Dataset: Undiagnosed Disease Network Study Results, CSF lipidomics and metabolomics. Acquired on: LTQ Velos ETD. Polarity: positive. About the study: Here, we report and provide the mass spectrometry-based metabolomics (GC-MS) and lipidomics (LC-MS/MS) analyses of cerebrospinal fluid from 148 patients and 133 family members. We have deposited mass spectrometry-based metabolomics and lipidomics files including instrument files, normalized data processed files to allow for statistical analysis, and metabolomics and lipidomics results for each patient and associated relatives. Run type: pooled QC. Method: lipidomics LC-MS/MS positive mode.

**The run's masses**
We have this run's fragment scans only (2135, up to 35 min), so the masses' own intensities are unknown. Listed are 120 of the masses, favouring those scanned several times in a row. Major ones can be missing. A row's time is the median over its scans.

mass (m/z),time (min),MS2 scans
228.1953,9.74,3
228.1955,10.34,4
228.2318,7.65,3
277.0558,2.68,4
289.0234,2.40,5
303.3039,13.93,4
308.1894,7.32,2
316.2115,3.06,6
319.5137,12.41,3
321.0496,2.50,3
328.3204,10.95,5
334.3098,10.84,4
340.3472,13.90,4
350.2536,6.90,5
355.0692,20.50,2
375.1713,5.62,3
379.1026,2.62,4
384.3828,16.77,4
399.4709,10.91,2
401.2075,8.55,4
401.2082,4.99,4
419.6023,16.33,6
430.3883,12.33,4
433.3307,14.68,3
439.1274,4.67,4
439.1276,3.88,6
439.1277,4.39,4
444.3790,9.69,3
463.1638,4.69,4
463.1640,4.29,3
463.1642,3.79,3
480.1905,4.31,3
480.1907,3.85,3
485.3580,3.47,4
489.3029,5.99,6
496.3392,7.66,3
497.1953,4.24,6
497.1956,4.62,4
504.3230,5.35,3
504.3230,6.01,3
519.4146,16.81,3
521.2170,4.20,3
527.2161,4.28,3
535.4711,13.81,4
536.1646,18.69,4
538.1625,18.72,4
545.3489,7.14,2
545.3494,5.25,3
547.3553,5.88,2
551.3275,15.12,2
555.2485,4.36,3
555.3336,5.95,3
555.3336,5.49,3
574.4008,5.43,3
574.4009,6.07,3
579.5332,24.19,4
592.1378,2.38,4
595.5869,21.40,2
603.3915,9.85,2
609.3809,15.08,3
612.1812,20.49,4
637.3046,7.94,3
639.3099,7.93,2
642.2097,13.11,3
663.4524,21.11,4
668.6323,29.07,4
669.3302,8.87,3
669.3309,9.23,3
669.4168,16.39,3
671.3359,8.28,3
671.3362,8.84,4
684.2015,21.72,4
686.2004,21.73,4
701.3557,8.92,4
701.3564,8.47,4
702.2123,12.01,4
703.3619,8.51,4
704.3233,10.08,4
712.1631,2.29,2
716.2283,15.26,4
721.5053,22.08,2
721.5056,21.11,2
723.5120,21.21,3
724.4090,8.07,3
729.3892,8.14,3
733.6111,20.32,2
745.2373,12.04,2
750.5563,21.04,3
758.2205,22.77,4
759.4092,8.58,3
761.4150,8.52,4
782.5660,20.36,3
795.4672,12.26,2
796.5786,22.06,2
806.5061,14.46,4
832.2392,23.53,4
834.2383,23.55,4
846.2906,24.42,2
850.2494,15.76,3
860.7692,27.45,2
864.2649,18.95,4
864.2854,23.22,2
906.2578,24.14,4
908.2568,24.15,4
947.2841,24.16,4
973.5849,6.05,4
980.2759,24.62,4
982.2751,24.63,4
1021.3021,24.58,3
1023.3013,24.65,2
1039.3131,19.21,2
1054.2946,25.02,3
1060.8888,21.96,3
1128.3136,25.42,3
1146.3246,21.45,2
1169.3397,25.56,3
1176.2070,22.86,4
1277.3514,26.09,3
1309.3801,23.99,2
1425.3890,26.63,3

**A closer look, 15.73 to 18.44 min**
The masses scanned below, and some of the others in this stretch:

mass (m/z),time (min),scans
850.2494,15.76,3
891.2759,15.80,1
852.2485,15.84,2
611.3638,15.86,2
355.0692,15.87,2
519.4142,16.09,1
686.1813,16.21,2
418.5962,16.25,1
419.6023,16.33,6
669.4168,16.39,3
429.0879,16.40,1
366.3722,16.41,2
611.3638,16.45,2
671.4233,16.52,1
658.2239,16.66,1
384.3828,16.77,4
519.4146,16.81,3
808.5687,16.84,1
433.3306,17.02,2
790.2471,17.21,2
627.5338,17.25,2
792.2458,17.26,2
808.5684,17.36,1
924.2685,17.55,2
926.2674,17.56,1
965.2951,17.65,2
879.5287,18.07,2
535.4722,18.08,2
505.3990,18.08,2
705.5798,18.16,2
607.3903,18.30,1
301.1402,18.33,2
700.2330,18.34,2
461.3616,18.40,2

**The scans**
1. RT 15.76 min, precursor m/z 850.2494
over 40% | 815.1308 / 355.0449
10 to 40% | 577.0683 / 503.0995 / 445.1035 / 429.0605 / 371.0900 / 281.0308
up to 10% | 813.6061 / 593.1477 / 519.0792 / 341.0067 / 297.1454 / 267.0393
Reads as siloxane background ion. This scan alone may not settle the call.

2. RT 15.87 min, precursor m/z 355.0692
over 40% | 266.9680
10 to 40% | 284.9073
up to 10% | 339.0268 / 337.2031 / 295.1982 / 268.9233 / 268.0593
Reads as siloxane background ion. This scan alone may not settle the call.

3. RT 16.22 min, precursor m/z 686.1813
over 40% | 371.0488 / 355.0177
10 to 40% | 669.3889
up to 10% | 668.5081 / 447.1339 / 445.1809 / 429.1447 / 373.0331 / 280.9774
Reads as siloxane background ion. This scan alone may not settle the call.

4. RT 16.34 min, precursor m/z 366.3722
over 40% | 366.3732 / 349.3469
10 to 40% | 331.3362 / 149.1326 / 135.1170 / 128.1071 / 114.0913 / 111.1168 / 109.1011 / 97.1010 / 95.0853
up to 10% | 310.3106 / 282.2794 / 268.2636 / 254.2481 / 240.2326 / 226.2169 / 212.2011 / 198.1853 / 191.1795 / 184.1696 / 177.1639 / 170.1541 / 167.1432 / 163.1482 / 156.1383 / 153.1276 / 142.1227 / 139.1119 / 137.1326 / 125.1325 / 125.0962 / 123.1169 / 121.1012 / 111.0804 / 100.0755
C24H48NO+; most likely C24H47NO as [M+H]+. No structure assigned. Class: Fatty Acyls.
Assigned peaks:
95.0853 C7H11+
97.1010 C7H13+
100.0755 C5H10NO+
109.1011 C8H13+
111.0804 C7H11O+
111.1168 C8H15+
114.0913 C6H12NO+
121.1012 C9H13+
123.1169 C9H15+
125.0962 C8H13O+
125.1325 C9H17+
128.1071 C7H14NO+
135.1170 C10H15+
137.1326 C10H17+
139.1119 C9H15O+
142.1227 C8H16NO+
149.1326 C11H17+
153.1276 C10H17O+
156.1383 C9H18NO+
163.1482 C12H19+
167.1432 C11H19O+
170.1541 C10H20NO+
177.1639 C13H21+
184.1696 C11H22NO+
191.1795 C14H23+
198.1853 C12H24NO+
212.2011 C13H26NO+
226.2169 C14H28NO+
240.2326 C15H30NO+
254.2481 C16H32NO+
268.2636 C17H34NO+ loss of C7H14
282.2794 C18H36NO+ loss of C6H12
310.3106 C20H40NO+ loss of C4H8
331.3362 C24H43+ loss of H2O + NH3
349.3469 C24H45O+ loss of NH3
366.3732 C24H48NO+ precursor

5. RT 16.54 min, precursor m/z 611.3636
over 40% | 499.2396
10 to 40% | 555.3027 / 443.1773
Ion formula probably C40H52O3P+. Class: Benzene and substituted derivatives.
Assigned peaks:
443.1773 C28H28O3P+
499.2396 C32H36O3P+
555.3027 C36H44O3P+ loss of C4H8
Candidates for C40H51O3P [M+H]+, with the chance of each:
CC(C)(C)c1ccc(OP(Oc2ccc(-c3ccccc3)cc2)Oc2ccc(C(C)(C)C)cc2C(C)(C)C)c(C(C)(C)C)c1 (in silico) (0.10)
other (0.90)

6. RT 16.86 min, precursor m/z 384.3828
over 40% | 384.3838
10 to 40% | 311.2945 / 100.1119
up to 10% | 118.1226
Tentatively Diethylaminoethyl stearate, CCCCCCCCCCCCCCCCCC(=O)OCCN(CC)CC or a related isomer (C24H49NO2, [M+H]+). Class: Fatty Acyls.
Assigned peaks:
100.1119 C6H14N+
118.1226 C6H16NO+
311.2945 C20H39O2+ loss of C4H11N
384.3838 C24H50NO2+ precursor

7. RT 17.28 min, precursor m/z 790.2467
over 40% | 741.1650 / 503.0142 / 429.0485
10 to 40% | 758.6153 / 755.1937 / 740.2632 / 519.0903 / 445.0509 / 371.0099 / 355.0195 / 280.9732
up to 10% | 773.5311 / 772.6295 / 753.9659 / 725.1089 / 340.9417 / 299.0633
Reads as siloxane background ion. This scan alone may not settle the call.

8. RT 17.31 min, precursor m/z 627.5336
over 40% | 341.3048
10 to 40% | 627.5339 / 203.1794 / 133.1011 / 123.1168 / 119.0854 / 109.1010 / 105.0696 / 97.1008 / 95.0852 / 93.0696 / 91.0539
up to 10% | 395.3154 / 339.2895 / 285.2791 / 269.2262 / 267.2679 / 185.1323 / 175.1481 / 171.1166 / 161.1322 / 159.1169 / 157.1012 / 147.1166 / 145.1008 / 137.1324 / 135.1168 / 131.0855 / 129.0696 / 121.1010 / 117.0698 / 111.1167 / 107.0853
Ion formula probably C41H71O4+.
Assigned peaks:
91.0539 C7H7+
93.0696 C7H9+
95.0852 C7H11+
97.1008 C7H13+
105.0696 C8H9+
107.0853 C8H11+
109.1010 C8H13+
111.1167 C8H15+
117.0698 C9H9+
119.0854 C9H11+
121.1010 C9H13+
123.1168 C9H15+
131.0855 C10H11+
133.1011 C10H13+
135.1168 C10H15+
137.1324 C10H17+
145.1008 C11H13+
147.1166 C11H15+
157.1012 C12H13+
161.1322 C12H17+
171.1166 C13H15+
175.1481 C13H19+
203.1794 C15H23+
267.2679 C18H35O+
269.2262 C20H29+
341.3048 C21H41O3+
395.3154 C24H43O4+
627.5339 C41H71O4+ precursor

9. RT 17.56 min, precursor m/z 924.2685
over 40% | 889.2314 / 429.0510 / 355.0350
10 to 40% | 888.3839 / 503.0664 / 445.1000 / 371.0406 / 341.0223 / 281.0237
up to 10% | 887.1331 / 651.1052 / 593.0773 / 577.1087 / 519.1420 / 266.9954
Reads as siloxane background ion. This scan alone may not settle the call.

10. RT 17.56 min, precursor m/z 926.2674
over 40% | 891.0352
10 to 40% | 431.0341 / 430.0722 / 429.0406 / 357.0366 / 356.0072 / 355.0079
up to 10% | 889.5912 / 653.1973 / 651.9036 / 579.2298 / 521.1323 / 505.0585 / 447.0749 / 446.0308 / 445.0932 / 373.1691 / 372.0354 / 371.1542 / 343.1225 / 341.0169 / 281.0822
Reads as siloxane background ion. This scan alone may not settle the call.

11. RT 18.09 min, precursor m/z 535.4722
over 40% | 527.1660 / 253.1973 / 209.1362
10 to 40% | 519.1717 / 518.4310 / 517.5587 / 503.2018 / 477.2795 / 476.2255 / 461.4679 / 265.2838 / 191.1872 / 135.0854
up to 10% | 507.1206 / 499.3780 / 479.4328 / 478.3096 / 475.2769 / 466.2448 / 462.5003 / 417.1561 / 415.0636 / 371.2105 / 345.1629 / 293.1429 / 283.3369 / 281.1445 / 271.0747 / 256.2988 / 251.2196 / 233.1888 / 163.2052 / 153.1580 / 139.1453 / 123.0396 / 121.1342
Composition C34H63O4+; not identified further. This scan alone may not settle the call.

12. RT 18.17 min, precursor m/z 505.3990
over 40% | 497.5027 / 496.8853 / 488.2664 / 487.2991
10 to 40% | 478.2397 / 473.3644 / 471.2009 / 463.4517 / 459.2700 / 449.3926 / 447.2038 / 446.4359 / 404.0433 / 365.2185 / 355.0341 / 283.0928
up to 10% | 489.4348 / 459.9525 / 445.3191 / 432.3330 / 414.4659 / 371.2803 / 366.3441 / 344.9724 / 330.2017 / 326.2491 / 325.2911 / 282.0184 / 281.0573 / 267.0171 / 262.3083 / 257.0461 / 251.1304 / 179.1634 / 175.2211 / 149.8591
Ion formula probably C30H53N2O4+. This scan alone may not settle the call. Some main peaks are unassigned, so the spectrum may be mixed.

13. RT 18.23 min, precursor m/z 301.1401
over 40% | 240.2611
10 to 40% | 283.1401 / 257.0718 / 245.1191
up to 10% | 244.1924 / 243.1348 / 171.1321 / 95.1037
Ion formula probably C16H22NaO4+.

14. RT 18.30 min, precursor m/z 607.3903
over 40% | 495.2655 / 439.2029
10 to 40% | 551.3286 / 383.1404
C38H56O4P+; most likely C38H55O4P as [M+H]+. No structure assigned.
Assigned peaks:
383.1404 C22H24O4P+
439.2029 C26H32O4P+
495.2655 C30H40O4P+
551.3286 C34H48O4P+ loss of C4H8
Candidates for C38H55O4P [M+H]+, with the chance of each:
CC(C)(C)c1ccc(OP(=O)(Oc2ccc(C(C)(C)C)cc2C(C)(C)C)Oc2ccc(C(C)(C)C)cc2C(C)(C)C)cc1 (in silico) (0.16)
(2-tert-butylphenyl) bis(2,4-ditert-butylphenyl) phosphate, CC(C)(C)c1ccc(OP(=O)(Oc2ccccc2C(C)(C)C)Oc2ccc(C(C)(C)C)cc2C(C)(C)C)c(C(C)(C)C)c1 (0.04)
other (0.80)

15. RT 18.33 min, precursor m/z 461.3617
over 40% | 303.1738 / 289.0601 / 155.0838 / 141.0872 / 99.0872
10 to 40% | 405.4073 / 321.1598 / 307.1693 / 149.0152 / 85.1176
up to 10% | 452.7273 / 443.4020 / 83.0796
Ion formula probably C29H49O4+. This scan alone may not settle the call. Some main peaks are unassigned, so the spectrum may be mixed.

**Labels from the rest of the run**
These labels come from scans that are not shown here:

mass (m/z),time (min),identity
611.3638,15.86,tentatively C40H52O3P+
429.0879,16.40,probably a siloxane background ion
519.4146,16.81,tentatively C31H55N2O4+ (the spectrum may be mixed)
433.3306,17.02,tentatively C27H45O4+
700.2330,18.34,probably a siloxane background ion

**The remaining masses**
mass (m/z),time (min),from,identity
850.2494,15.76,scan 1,probably a siloxane background ion
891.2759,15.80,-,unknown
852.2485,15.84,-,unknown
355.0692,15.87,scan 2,probably a siloxane background ion
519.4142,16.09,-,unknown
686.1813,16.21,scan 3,probably a siloxane background ion
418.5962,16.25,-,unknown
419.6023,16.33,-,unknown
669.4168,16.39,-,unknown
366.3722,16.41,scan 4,probably C24H47NO [M+H]+
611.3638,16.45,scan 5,tentatively C40H52O3P+
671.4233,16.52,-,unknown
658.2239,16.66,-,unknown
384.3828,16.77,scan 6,"tentatively Diethylaminoethyl stearate or an isomer, C24H49NO2 [M+H]+, usually a lab contaminant"
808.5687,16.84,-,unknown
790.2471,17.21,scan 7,probably a siloxane background ion
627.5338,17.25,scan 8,tentatively C41H71O4+
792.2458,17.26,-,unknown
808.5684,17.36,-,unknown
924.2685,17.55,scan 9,probably a siloxane background ion
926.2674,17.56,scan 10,probably a siloxane background ion
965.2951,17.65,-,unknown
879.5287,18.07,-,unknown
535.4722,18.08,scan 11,probably C34H63O4+
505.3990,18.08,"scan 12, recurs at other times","tentatively C30H53N2O4+ (the spectrum may be mixed) (perhaps background, or a peak's tail)"
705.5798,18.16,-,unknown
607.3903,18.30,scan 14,probably C38H55O4P [M+H]+
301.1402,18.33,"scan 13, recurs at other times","tentatively C16H22NaO4+ (perhaps background, or a peak's tail)"
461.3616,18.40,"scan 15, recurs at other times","tentatively C29H49O4+ (the spectrum may be mixed) (perhaps background, or a peak's tail)"